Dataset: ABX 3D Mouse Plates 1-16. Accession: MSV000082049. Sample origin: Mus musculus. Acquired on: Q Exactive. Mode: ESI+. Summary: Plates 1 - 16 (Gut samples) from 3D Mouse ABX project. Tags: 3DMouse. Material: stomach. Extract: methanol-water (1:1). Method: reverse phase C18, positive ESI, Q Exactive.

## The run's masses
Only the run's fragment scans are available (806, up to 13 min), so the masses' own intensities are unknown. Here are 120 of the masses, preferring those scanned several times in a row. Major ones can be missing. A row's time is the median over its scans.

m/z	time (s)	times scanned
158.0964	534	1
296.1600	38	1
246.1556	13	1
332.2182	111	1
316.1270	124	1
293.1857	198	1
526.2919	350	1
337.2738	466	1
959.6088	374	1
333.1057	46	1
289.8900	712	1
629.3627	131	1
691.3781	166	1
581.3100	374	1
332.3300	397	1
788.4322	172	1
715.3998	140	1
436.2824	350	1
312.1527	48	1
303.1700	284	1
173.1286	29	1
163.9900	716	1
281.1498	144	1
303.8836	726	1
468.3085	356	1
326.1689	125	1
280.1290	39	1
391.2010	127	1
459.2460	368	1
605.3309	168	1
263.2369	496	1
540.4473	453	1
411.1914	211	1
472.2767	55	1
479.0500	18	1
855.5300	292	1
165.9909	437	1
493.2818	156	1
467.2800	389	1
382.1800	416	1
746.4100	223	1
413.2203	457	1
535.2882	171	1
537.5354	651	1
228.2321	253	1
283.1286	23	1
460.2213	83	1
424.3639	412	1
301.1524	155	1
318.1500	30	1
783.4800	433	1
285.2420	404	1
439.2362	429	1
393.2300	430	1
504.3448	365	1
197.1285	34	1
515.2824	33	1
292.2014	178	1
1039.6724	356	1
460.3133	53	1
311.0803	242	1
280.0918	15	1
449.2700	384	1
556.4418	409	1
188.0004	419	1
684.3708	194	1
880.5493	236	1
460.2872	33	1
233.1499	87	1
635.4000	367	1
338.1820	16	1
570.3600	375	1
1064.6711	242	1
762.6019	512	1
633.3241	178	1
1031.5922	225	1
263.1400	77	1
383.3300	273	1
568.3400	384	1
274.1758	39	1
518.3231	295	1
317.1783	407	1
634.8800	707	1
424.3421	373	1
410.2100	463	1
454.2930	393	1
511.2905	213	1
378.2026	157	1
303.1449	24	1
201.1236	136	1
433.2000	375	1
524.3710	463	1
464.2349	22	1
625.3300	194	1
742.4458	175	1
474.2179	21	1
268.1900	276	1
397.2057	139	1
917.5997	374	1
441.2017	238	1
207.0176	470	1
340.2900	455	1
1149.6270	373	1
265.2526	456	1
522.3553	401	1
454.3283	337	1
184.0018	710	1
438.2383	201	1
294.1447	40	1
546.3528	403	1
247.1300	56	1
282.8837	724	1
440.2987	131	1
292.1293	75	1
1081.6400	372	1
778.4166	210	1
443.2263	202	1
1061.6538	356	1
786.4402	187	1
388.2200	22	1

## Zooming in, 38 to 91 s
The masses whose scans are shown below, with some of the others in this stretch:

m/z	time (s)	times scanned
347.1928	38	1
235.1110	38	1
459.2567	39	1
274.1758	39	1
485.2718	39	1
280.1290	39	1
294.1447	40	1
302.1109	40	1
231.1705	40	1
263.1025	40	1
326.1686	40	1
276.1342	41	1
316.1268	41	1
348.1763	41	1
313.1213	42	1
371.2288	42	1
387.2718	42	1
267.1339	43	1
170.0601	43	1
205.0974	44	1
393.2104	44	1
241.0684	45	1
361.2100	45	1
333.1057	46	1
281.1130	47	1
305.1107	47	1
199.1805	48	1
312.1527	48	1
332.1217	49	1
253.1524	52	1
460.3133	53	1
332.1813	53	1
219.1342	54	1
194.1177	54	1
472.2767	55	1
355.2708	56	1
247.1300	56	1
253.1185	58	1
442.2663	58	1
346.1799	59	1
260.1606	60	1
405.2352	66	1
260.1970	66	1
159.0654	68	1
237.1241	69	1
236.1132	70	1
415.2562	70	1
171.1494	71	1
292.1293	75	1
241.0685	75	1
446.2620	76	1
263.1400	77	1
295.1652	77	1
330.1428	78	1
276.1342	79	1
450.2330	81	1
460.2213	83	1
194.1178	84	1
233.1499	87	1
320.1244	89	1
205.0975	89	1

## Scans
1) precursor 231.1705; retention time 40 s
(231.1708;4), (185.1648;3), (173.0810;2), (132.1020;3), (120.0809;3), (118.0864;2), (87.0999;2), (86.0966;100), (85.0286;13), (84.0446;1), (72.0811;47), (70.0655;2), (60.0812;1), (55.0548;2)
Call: [M+H]+ of C11H22N2O3; a weak lead is H-Ile-Val-OH, CCC(C)C(N)C(=O)NC(C(=O)O)C(C)C or something close to it. (p = 0.51).
Assigned peaks:
m/z 72.0811 C4H10N+
m/z 85.0286 C4H5O2+
m/z 86.0966 C5H12N+
m/z 231.1708 C11H23N2O3+ precursor

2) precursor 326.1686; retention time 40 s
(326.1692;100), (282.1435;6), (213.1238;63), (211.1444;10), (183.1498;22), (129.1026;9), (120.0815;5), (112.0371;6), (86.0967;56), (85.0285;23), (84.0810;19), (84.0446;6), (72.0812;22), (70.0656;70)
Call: Tentative composition C13H25N3NaO5+. (p = 0.80).
Assigned peaks:
m/z 70.0656 C4H8N+
m/z 72.0812 C4H10N+
m/z 84.0446 C4H6NO+
m/z 84.0810 C5H10N+
m/z 85.0285 C4H5O2+
m/z 86.0967 C5H12N+
m/z 112.0371 C3H7NNaO2+
m/z 120.0815 C8H10N+
m/z 129.1026 C6H13N2O+
m/z 183.1498 C10H19N2O+
m/z 211.1444 C11H19N2O2+
m/z 213.1238 C10H17N2O3+
m/z 282.1435 C11H21N3NaO4+ (loss of C2H4O)
m/z 326.1692 C13H25N3NaO5+ precursor

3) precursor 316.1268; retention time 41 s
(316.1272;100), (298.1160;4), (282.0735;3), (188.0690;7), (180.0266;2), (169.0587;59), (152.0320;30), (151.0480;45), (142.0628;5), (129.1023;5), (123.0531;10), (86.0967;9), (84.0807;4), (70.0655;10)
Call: [M+Na]+ of C14H19N3O4; probably Phe-Gln, NC(=O)CCC(NC(=O)C(N)Cc1ccccc1)C(=O)O or a near isomer. (p = 0.89).
Assigned peaks:
m/z 70.0655 C4H8N+
m/z 84.0807 C5H10N+
m/z 86.0967 C5H12N+
m/z 123.0531 C4H8N2NaO+
m/z 129.1023 C6H13N2O+
m/z 142.0628 C8H9NNa+
m/z 151.0480 C5H8N2NaO2+
m/z 152.0320 C5H7NNaO3+
m/z 169.0587 C5H10N2NaO3+
m/z 188.0690 C9H11NNaO2+
m/z 298.1160 C14H17N3NaO3+ (loss of H2O)
m/z 316.1272 C14H19N3NaO4+ precursor

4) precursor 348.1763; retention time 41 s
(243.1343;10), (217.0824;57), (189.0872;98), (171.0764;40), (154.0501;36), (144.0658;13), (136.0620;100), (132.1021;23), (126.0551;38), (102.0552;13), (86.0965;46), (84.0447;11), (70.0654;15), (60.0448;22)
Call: Ion formula C14H26N3O7+; adduct and structure open. (p = 1.00).
Assigned peaks:
m/z 60.0448 C2H6NO+
m/z 70.0654 C4H8N+
m/z 84.0447 C4H6NO+
m/z 86.0965 C5H12N+
m/z 102.0552 C4H8NO2+
m/z 126.0551 C6H8NO2+
m/z 132.1021 C6H14NO2+
m/z 144.0658 C6H10NO3+
m/z 154.0501 C7H8NO3+
m/z 171.0764 C7H11N2O3+
m/z 189.0872 C7H13N2O4+
m/z 217.0824 C8H13N2O5+
m/z 243.1343 C11H19N2O4+

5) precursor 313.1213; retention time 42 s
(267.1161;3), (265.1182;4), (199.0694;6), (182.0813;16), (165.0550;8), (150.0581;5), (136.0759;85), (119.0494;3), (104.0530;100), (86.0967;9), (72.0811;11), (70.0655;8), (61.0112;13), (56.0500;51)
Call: [M+H]+ of C14H20N2O4S; probably Methionyl-tyrosine, CSCCC(N)C(=O)NC(Cc1ccc(O)cc1)C(=O)O or a near isomer. (p = 0.75).
Assigned peaks:
m/z 56.0500 C3H6N+
m/z 61.0112 C2H5S+
m/z 70.0655 C4H8N+
m/z 72.0811 C4H10N+
m/z 86.0967 C5H12N+
m/z 104.0530 C4H10NS+
m/z 136.0759 C8H10NO+
m/z 150.0581 C5H12NO2S+
m/z 165.0550 C9H9O3+
m/z 182.0813 C9H12NO3+

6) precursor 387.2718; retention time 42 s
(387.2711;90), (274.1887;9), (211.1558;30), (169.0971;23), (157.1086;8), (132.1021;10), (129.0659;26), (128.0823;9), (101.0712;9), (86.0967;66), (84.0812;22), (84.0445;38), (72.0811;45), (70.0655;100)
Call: C17H35N6O4+; most likely C17H34N6O4 as [M+H]+. No structure assigned. (p = 0.95).
Assigned peaks:
m/z 70.0655 C4H8N+
m/z 72.0811 C4H10N+
m/z 84.0445 C4H6NO+
m/z 84.0812 C5H10N+
m/z 86.0967 C5H12N+
m/z 101.0712 C4H9N2O+
m/z 128.0823 C5H10N3O+
m/z 129.0659 C5H9N2O2+
m/z 132.1021 C6H14NO2+
m/z 157.1086 C6H13N4O+
m/z 169.0971 C8H13N2O2+
m/z 211.1558 C10H19N4O+
m/z 387.2711 C17H35N6O4+ precursor

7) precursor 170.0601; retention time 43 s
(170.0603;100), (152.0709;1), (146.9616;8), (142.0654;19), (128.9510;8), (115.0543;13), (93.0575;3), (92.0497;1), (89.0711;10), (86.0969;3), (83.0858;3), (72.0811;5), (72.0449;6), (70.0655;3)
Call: [M+H-H2O]+ of C11H9NO2; best candidate, uncertain: Indoleacrylic acid, O=C(O)C=Cc1c[nH]c2ccccc12.

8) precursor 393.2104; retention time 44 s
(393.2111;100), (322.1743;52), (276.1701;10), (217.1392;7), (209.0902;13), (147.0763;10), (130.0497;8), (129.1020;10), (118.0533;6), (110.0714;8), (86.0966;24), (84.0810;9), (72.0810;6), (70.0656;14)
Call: C17H30N4NaO5+; most likely C17H30N4O5 as [M+Na]+. No structure assigned. Another ion of the same compound would help confirm this. (p = 0.92).
Assigned peaks:
m/z 70.0656 C4H8N+
m/z 72.0810 C4H10N+
m/z 84.0810 C5H10N+
m/z 86.0966 C5H12N+
m/z 110.0714 C5H8N3+
m/z 118.0533 C7H6N2+•
m/z 129.1020 C6H13N2O+
m/z 130.0497 C5H8NO3+
m/z 147.0763 C5H11N2O3+
m/z 209.0902 C8H14N2NaO3+
m/z 322.1743 C14H25N3NaO4+ (loss of C3H5NO)
m/z 393.2111 C17H30N4NaO5+ precursor

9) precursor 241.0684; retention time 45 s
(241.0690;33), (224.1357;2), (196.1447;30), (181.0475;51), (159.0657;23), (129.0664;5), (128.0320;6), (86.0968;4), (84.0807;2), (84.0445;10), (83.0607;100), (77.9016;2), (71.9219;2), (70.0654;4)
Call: Ion formula C9H14NaO6+; adduct and structure open. Some main peaks are unassigned, so the spectrum may be mixed.

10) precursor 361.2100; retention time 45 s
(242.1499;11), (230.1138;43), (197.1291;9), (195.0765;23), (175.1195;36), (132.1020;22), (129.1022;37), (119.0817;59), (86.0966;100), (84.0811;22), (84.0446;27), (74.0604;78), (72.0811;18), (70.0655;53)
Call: C15H29N4O6+; most likely C15H28N4O6 as [M+H]+. No structure assigned. (p = 0.97).
Ranked candidates for C15H28N4O6 [M+H]+:
Thr-Gln-Leu, CC(C)CC(NC(=O)C(CCC(N)=O)NC(=O)C(N)C(C)O)C(=O)O 17%
Thr-Gln-Ile, CCC(C)C(NC(=O)C(CCC(N)=O)NC(=O)C(N)C(C)O)C(=O)O 9%
none of these 74%
Assigned peaks:
m/z 70.0655 C4H8N+
m/z 72.0811 C4H10N+
m/z 74.0604 C3H8NO+
m/z 84.0446 C4H6NO+
m/z 84.0811 C5H10N+
m/z 86.0966 C5H12N+
m/z 119.0817 C4H11N2O2+
m/z 129.1022 C6H13N2O+
m/z 132.1020 C6H14NO2+
m/z 175.1195 C6H15N4O2+
m/z 195.0765 C9H11N2O3+
m/z 197.1291 C10H17N2O2+
m/z 230.1138 C9H16N3O4+
m/z 242.1499 C11H20N3O3+

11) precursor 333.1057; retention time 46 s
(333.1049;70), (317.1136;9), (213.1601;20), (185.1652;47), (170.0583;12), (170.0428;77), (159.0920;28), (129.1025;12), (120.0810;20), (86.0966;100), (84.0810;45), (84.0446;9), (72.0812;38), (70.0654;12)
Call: C14H18N2NaO6+; most likely C14H18N2O6 as [M+Na]+. No structure assigned. (p = 0.89).
Assigned peaks:
m/z 70.0654 C4H8N+
m/z 72.0812 C4H10N+
m/z 84.0446 C4H6NO+
m/z 84.0810 C5H10N+
m/z 86.0966 C5H12N+
m/z 120.0810 C8H10N+
m/z 129.1025 C6H13N2O+
m/z 159.0920 C10H11N2+
m/z 170.0428 C5H9NNaO4+
m/z 170.0583 C9H9NNaO+
m/z 333.1049 C14H18N2NaO6+ precursor

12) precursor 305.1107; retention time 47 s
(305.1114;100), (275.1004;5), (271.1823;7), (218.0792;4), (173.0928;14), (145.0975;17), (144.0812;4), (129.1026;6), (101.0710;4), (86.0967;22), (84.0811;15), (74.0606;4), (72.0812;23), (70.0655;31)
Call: C13H18N2NaO5+; most likely C13H18N2O5 as [M+Na]+. No structure assigned. (p = 0.86).
Assigned peaks:
m/z 70.0655 C4H8N+
m/z 72.0812 C4H10N+
m/z 74.0606 C3H8NO+
m/z 84.0811 C5H10N+
m/z 86.0967 C5H12N+
m/z 101.0710 C4H9N2O+
m/z 129.1026 C6H13N2O+
m/z 144.0812 C10H10N+
m/z 145.0975 C6H13N2O2+
m/z 173.0928 C7H13N2O3+
m/z 218.0792 C10H13NNaO3+ (loss of C3H5NO2)
m/z 275.1004 C12H16N2NaO4+ (loss of CH2O)
m/z 305.1114 C13H18N2NaO5+ precursor

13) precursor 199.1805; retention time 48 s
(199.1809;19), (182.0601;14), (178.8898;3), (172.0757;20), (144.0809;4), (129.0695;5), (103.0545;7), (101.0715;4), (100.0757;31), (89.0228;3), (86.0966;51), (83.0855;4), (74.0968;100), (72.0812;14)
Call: Ion formula C11H23N2O+; adduct and structure open. A better scan would help confirm this. (p = 0.92).
Assigned peaks:
m/z 72.0812 C4H10N+
m/z 74.0968 C4H12N+
m/z 83.0855 C6H11+
m/z 86.0966 C5H12N+
m/z 100.0757 C5H10NO+ (loss of C6H13N)
m/z 103.0545 C8H7+
m/z 199.1809 C11H23N2O+ precursor

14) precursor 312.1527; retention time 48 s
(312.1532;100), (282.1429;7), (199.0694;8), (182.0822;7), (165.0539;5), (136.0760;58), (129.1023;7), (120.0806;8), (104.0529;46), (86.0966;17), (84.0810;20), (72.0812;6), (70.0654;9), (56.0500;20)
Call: Tentative composition C9H22N5O7+. Possibly formed in the source. (p = 0.83).
Assigned peaks:
m/z 56.0500 C3H6N+
m/z 70.0654 C4H8N+
m/z 72.0812 C4H10N+
m/z 84.0810 C5H10N+
m/z 86.0966 C5H12N+
m/z 129.1023 C6H13N2O+
m/z 312.1532 C9H22N5O7+ precursor

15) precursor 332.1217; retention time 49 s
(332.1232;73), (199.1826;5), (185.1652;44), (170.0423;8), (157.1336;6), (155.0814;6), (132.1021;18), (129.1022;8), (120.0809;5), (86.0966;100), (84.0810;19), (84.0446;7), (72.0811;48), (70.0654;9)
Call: C14H19N3NaO5+; most likely C14H19N3O5 as [M+Na]+. No structure assigned. Another ion of the same compound would help confirm this. (p = 0.71).
Assigned peaks:
m/z 70.0654 C4H8N+
m/z 72.0811 C4H10N+
m/z 84.0446 C4H6NO+
m/z 84.0810 C5H10N+
m/z 86.0966 C5H12N+
m/z 120.0809 C8H10N+
m/z 129.1022 C6H13N2O+
m/z 132.1021 C6H14NO2+
m/z 155.0814 C7H11N2O2+
m/z 157.1336 C8H17N2O+
m/z 170.0423 C5H9NNaO4+
m/z 332.1232 C14H19N3NaO5+ precursor

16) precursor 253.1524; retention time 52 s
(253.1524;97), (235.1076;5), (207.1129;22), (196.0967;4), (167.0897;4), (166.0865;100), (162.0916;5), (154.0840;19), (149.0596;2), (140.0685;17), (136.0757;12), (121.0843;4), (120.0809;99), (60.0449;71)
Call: C11H22N2NaO3+; most likely C11H22N2O3 as [M+Na]+. No structure assigned. (p = 0.82). Likely class: Carboxylic acids and derivatives.
Assigned peaks:
m/z 60.0449 C2H6NO+
m/z 120.0809 C8H10N+
m/z 136.0757 C8H10NO+
m/z 140.0685 C5H11NNaO2+
m/z 154.0840 C6H13NNaO2+ (loss of C5H9NO)
m/z 162.0916 C10H12NO+
m/z 166.0865 C9H12NO2+
m/z 253.1524 C11H22N2NaO3+ precursor

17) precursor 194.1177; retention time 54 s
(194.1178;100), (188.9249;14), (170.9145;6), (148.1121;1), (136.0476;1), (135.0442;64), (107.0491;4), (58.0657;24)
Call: [M]+ of C11H16NO2; a weak lead is (4-carboxyphenyl)methyl-trimethylazanium, C[N+](C)(C)Cc1ccc(C(=O)O)cc1 or something close to it. (p = 0.52).
Ranked candidates for C11H16NO2 [M]+:
(4-carboxyphenyl)methyl-trimethylazanium, C[N+](C)(C)Cc1ccc(C(=O)O)cc1 43%
(3-carboxyphenyl)methyl-trimethylazanium, C[N+](C)(C)Cc1cccc(C(=O)O)c1 3%
none of these 54%
Assigned peaks:
m/z 58.0657 C3H8N+
m/z 107.0491 C7H7O+ (loss of C4H9NO)
m/z 135.0442 C8H7O2+ (loss of C3H9N)
m/z 194.1178 C11H16NO2+ precursor

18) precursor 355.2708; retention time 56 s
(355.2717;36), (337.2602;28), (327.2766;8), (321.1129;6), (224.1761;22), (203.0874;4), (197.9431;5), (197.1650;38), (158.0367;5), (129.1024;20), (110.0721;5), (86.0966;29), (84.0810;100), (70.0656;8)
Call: C18H35N4O3+; most likely C18H34N4O3 as [M+H]+. No structure assigned. (p = 0.70).
Assigned peaks:
m/z 70.0656 C4H8N+
m/z 84.0810 C5H10N+
m/z 86.0966 C5H12N+
m/z 110.0721 C5H8N3+
m/z 129.1024 C6H13N2O+
m/z 197.1650 C11H21N2O+
m/z 224.1761 C12H22N3O+
m/z 327.2766 C17H35N4O2+ (loss of CO)
m/z 337.2602 C18H33N4O2+ (loss of H2O)
m/z 355.2717 C18H35N4O3+ precursor

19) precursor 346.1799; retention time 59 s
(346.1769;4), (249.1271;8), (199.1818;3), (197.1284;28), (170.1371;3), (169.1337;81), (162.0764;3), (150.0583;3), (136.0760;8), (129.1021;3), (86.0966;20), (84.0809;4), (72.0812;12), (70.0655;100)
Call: [M+H]+ of C15H27N3O4S; probably Pro-Val-Met, CSCCC(NC(=O)C(NC(=O)C1CCCN1)C(C)C)C(=O)O or a near isomer. (p = 0.72). Likely class: Carboxylic acids and derivatives.
Assigned peaks:
m/z 70.0655 C4H8N+
m/z 72.0812 C4H10N+
m/z 84.0809 C5H10N+
m/z 86.0966 C5H12N+
m/z 136.0760 C8H10NO+
m/z 169.1337 C9H17N2O+
m/z 197.1284 C10H17N2O2+
m/z 249.1271 C10H21N2O3S+ (loss of C5H7NO)
m/z 346.1769 C15H28N3O4S+ precursor

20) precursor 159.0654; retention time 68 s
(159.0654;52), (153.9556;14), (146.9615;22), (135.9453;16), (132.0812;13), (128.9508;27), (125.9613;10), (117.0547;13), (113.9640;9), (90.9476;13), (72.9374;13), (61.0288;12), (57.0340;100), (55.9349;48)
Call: Tentative composition C7H11O4+.

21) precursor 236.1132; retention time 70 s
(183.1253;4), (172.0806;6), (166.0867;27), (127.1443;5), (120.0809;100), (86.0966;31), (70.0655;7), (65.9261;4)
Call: Ion formula C9H18NO6+; adduct and structure open. A better scan would help confirm this. (p = 0.90)

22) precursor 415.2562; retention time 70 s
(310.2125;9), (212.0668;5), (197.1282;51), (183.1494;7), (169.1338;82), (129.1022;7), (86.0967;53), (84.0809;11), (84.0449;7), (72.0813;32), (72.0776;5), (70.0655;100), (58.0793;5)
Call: C19H35N4O6+; most likely C19H34N4O6 as [M+H]+. No structure assigned. (p = 0.78).
Assigned peaks:
m/z 70.0655 C4H8N+
m/z 72.0813 C4H10N+
m/z 84.0449 C4H6NO+
m/z 84.0809 C5H10N+
m/z 86.0967 C5H12N+
m/z 129.1022 C6H13N2O+
m/z 169.1338 C9H17N2O+
m/z 183.1494 C10H19N2O+
m/z 197.1282 C10H17N2O2+
m/z 212.0668 C8H10N3O4+
m/z 310.2125 C16H28N3O3+

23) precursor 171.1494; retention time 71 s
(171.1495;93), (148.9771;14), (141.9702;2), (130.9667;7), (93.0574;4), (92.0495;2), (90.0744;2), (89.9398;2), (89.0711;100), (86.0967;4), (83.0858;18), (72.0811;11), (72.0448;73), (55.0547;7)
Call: C9H19N2O+; most likely C9H18N2O as [M+H]+. No structure assigned. (p = 0.89).
Ranked candidates for C9H18N2O [M+H]+:
3-Cyclohexyl-1,1-dimethylurea, CN(C)C(=O)NC1CCCCC1 28%
none of these 72%
Assigned peaks:
m/z 55.0547 C4H7+
m/z 72.0448 C3H6NO+ (loss of C6H13N)
m/z 72.0811 C4H10N+ (loss of C5H9NO)
m/z 83.0858 C6H11+ (loss of C3H8N2O)
m/z 89.0711 C3H9N2O+ (loss of C6H10)
m/z 171.1495 C9H19N2O+ precursor

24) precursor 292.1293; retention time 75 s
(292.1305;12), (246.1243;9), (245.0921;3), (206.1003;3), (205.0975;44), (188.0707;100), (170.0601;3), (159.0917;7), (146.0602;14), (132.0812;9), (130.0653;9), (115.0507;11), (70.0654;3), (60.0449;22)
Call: [M+H]+ of C14H17N3O4; probably NC(CO)C(=O)NC(Cc1c[nH]c2ccccc12)C(=O)O or a near isomer. (p = 0.74). Likely class: Carboxylic acids and derivatives.
Assigned peaks:
m/z 60.0449 C2H6NO+
m/z 115.0507 C4H7N2O2+
m/z 130.0653 C9H8N+
m/z 132.0812 C9H10N+
m/z 146.0602 C9H8NO+
m/z 159.0917 C10H11N2+
m/z 188.0707 C11H10NO2+
m/z 205.0975 C11H13N2O2+ (loss of C3H5NO2)
m/z 246.1243 C13H16N3O2+ (loss of CH2O2)
m/z 292.1305 C14H18N3O4+ precursor

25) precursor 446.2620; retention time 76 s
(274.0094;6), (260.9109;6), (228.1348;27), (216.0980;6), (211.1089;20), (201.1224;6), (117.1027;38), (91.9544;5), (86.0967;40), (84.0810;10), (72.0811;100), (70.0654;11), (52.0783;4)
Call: C19H36N5O7+; most likely C19H35N5O7 as [M+H]+. No structure assigned. (p = 0.78).
Assigned peaks:
m/z 70.0654 C4H8N+
m/z 72.0811 C4H10N+
m/z 84.0810 C5H10N+
m/z 86.0967 C5H12N+
m/z 117.1027 C5H13N2O+
m/z 211.1089 C10H15N2O3+
m/z 216.0980 C8H14N3O4+
m/z 228.1348 C10H18N3O3+

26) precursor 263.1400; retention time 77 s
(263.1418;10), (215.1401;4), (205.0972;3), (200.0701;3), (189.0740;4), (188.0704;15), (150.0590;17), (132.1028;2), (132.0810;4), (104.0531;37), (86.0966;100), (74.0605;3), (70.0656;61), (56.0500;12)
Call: Ion formula C14H19N2O3+; adduct and structure open. Possibly formed in the source. (p = 0.92).
Assigned peaks:
m/z 56.0500 C3H6N+
m/z 70.0656 C4H8N+
m/z 86.0966 C5H12N+
m/z 188.0704 C11H10NO2+ (loss of C3H9NO)
m/z 263.1418 C14H19N2O3+ precursor

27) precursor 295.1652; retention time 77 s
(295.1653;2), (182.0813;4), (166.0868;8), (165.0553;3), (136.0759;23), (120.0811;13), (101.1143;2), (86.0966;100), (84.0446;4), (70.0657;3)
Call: [M+H]+ of C15H22N2O4; a weak lead is H-Leu-Tyr-OH, CC(C)CC(N)C(=O)NC(Cc1ccc(O)cc1)C(=O)O or something close to it. (p = 0.55).
Assigned peaks:
m/z 86.0966 C5H12N+
m/z 120.0811 C8H10N+
m/z 136.0759 C8H10NO+
m/z 166.0868 C9H12NO2+
m/z 295.1653 C15H23N2O4+ precursor

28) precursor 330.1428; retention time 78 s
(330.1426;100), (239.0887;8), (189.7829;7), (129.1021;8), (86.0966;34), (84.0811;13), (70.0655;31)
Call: C15H21N3NaO4+; most likely C15H21N3O4 as [M+Na]+. No structure assigned. Another ion of the same compound would help confirm this. (p = 0.83).
Assigned peaks:
m/z 70.0655 C4H8N+
m/z 84.0811 C5H10N+
m/z 86.0966 C5H12N+
m/z 129.1021 C6H13N2O+
m/z 330.1426 C15H21N3NaO4+ precursor

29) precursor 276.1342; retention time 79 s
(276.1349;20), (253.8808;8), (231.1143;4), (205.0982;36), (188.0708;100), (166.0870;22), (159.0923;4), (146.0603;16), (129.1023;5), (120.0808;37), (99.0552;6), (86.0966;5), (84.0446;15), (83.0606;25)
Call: [M+H]+ of C14H17N3O3; a weak lead is Alanyl-tryptophan, CC(N)C(=O)NC(Cc1c[nH]c2ccccc12)C(=O)O or something close to it. (p = 0.67). Likely class: Carboxylic acids and derivatives.
Assigned peaks:
m/z 83.0606 C4H7N2+
m/z 84.0446 C4H6NO+
m/z 86.0966 C5H12N+
m/z 99.0552 C4H7N2O+
m/z 120.0808 C8H10N+
m/z 129.1023 C6H13N2O+
m/z 146.0603 C9H8NO+
m/z 159.0923 C10H11N2+
m/z 166.0870 C9H12NO2+
m/z 188.0708 C11H10NO2+ (loss of C3H8N2O)
m/z 205.0982 C11H13N2O2+ (loss of C3H5NO)
m/z 276.1349 C14H18N3O3+ precursor

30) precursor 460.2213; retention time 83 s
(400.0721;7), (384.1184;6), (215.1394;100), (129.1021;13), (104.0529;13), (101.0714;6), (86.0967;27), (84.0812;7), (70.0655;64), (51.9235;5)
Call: C19H34N5O6S+; most likely C19H33N5O6S as [M+H]+. No structure assigned. (p = 0.84).
Ranked candidates for C19H33N5O6S [M+H]+:
CSCCC(N)C(=O)NC(CC(N)=O)C(=O)N1CCCC1C(=O)NC(C(=O)O)C(C)C (in silico) 14%
none of these 86%
Assigned peaks:
m/z 70.0655 C4H8N+
m/z 84.0812 C5H10N+
m/z 86.0967 C5H12N+
m/z 101.0714 C4H9N2O+
m/z 104.0529 C4H10NS+
m/z 129.1021 C6H13N2O+
m/z 215.1394 C10H19N2O3+

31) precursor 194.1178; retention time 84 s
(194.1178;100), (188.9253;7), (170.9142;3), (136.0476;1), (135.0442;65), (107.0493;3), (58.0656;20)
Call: [M]+ of C11H16NO2; best candidate, uncertain: (4-carboxyphenyl)methyl-trimethylazanium, C[N+](C)(C)Cc1ccc(C(=O)O)cc1. (p = 0.58).
Ranked candidates for C11H16NO2 [M]+:
(4-carboxyphenyl)methyl-trimethylazanium, C[N+](C)(C)Cc1ccc(C(=O)O)cc1 58%
(3-carboxyphenyl)methyl-trimethylazanium, C[N+](C)(C)Cc1cccc(C(=O)O)c1 6%
none of these 36%
Assigned peaks:
m/z 58.0656 C3H8N+
m/z 107.0493 C7H7O+ (loss of C4H9NO)
m/z 135.0442 C8H7O2+ (loss of C3H9N)
m/z 194.1178 C11H16NO2+ precursor

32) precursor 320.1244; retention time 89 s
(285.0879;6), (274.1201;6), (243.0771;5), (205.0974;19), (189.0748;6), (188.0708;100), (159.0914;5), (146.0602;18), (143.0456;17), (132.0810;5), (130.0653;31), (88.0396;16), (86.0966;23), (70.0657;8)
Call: [M+H]+ of C15H17N3O5; probably aspartyltryptophan, NC(CC(=O)O)C(=O)NC(Cc1c[nH]c2ccccc12)C(=O)O or a near isomer. (p = 0.72).
Assigned peaks:
m/z 70.0657 C4H8N+
m/z 86.0966 C5H12N+
m/z 88.0396 C3H6NO2+
m/z 130.0653 C9H8N+
m/z 132.0810 C9H10N+
m/z 143.0456 C5H7N2O3+
m/z 146.0602 C9H8NO+
m/z 159.0914 C10H11N2+
m/z 188.0708 C11H10NO2+
m/z 205.0974 C11H13N2O2+
m/z 243.0771 C13H11N2O3+ (loss of C2H7NO2)
m/z 285.0879 C15H13N2O4+ (loss of H2O + NH3)

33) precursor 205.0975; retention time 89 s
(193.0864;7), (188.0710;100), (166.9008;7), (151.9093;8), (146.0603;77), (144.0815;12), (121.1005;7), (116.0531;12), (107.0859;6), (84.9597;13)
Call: [M+H]+ of C11H12N2O2, probably Tryptophan, NC(Cc1c[nH]c2ccccc12)C(=O)O. (p = 0.80). Likely class: Indoles and derivatives.
Ranked candidates for C11H12N2O2 [M+H]+:
Tryptophan, NC(Cc1c[nH]c2ccccc12)C(=O)O 80%
none of these 20%
Assigned peaks:
m/z 107.0859 C8H11+ (loss of C3H2N2O2)
m/z 121.1005 C9H13+ (loss of C2N2O2)
m/z 144.0815 C10H10N+ (loss of CH3NO2)
m/z 146.0603 C9H8NO+ (loss of C2H5NO)
m/z 188.0710 C11H10NO2+ (loss of NH3)

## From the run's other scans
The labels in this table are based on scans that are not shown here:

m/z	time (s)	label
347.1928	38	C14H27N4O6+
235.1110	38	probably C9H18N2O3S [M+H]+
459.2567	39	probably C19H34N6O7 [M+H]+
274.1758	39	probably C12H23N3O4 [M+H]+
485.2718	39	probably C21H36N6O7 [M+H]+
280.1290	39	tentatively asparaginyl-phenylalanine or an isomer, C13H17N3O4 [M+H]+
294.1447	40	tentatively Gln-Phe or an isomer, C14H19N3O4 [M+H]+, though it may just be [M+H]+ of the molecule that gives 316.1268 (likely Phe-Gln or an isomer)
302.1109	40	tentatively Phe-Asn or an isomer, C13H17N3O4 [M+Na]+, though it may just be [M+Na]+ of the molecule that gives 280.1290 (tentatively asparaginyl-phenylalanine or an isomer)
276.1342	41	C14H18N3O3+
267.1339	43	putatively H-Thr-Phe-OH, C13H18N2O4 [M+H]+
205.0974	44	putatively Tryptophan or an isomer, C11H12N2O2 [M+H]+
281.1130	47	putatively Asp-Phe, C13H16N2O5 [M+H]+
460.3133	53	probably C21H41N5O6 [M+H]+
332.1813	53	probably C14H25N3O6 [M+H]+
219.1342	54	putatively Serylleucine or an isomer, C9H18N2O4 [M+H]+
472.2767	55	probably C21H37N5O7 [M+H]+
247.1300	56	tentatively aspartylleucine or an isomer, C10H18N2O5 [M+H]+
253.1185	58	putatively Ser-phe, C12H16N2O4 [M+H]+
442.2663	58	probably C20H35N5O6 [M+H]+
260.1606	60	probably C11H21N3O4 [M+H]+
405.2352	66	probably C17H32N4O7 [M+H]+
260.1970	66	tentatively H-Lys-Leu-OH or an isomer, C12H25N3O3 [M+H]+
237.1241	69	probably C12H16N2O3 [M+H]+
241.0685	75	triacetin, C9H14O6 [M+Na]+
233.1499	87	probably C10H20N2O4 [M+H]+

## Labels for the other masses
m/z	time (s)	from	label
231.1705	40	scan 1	tentatively H-Ile-Val-OH or an isomer, C11H22N2O3 [M+H]+
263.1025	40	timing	probably [M+H-NH3]+ of the molecule that gives 280.1290 (tentatively asparaginyl-phenylalanine or an isomer)
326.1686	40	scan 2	tentatively C13H25N3NaO5+
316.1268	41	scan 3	likely Phe-Gln or an isomer, C14H19N3O4 [M+Na]+
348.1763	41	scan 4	C14H26N3O7+
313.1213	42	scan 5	likely Methionyl-tyrosine or an isomer, C14H20N2O4S [M+H]+
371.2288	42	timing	probably [M+H]+ of the molecule that gives 393.2104 (C17H30N4O5)
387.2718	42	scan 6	probably C17H34N6O4 [M+H]+
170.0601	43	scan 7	tentatively Indoleacrylic acid, C11H9NO2 [M+H-H2O]+
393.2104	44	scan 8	probably C17H30N4O5 [M+Na]+
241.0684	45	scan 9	probably C9H14NaO6+ (the spectrum may be mixed)
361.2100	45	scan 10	probably C15H28N4O6 [M+H]+
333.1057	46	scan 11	probably C14H18N2O6 [M+Na]+
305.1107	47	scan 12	probably C13H18N2O5 [M+Na]+
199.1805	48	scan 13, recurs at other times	probably C11H23N2O+ (perhaps background, or a peak's tail)
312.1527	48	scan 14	tentatively C9H22N5O7+
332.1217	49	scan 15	probably C14H19N3O5 [M+Na]+
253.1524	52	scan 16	probably C11H22N2O3 [M+Na]+
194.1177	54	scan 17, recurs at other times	tentatively (4-carboxyphenyl)methyl-trimethylazanium or an isomer, C11H16NO2 [M]+, usually a lab contaminant (perhaps background, or a peak's tail)
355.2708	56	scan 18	probably C18H34N4O3 [M+H]+
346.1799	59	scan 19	likely Pro-Val-Met or an isomer, C15H27N3O4S [M+H]+
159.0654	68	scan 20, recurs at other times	tentatively C7H11O4+ (perhaps background, or a peak's tail)
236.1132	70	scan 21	probably C9H18NO6+
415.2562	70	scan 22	probably C19H34N4O6 [M+H]+
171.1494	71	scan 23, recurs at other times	probably C9H18N2O [M+H]+ (perhaps background, or a peak's tail)
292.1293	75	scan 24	likely NC(CO)C(=O)NC(Cc1c[nH]c2ccccc12)C(=O)O or an isomer, C14H17N3O4 [M+H]+
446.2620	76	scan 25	probably C19H35N5O7 [M+H]+
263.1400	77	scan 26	probably C14H19N2O3+
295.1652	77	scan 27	tentatively H-Leu-Tyr-OH or an isomer, C15H22N2O4 [M+H]+
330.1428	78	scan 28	probably C15H21N3O4 [M+Na]+
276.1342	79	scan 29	tentatively Alanyl-tryptophan or an isomer, C14H17N3O3 [M+H]+
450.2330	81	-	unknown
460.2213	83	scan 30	probably C19H33N5O6S [M+H]+
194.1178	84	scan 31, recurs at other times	tentatively (4-carboxyphenyl)methyl-trimethylazanium, C11H16NO2 [M]+, usually a lab contaminant (perhaps background, or a peak's tail)
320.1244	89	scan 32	likely aspartyltryptophan or an isomer, C15H17N3O5 [M+H]+
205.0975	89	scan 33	likely Tryptophan, C11H12N2O2 [M+H]+

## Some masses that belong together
- At 39 s, 2 masses probably come from one molecule, tentatively asparaginyl-phenylalanine or an isomer (C13H17N3O4): 280.1290 [M+H]+ and 263.1025 [M+H-NH3]+.
- At 44 s, 2 masses probably come from one molecule, C17H30N4O5: 393.2104 [M+Na]+ and 371.2288 [M+H]+.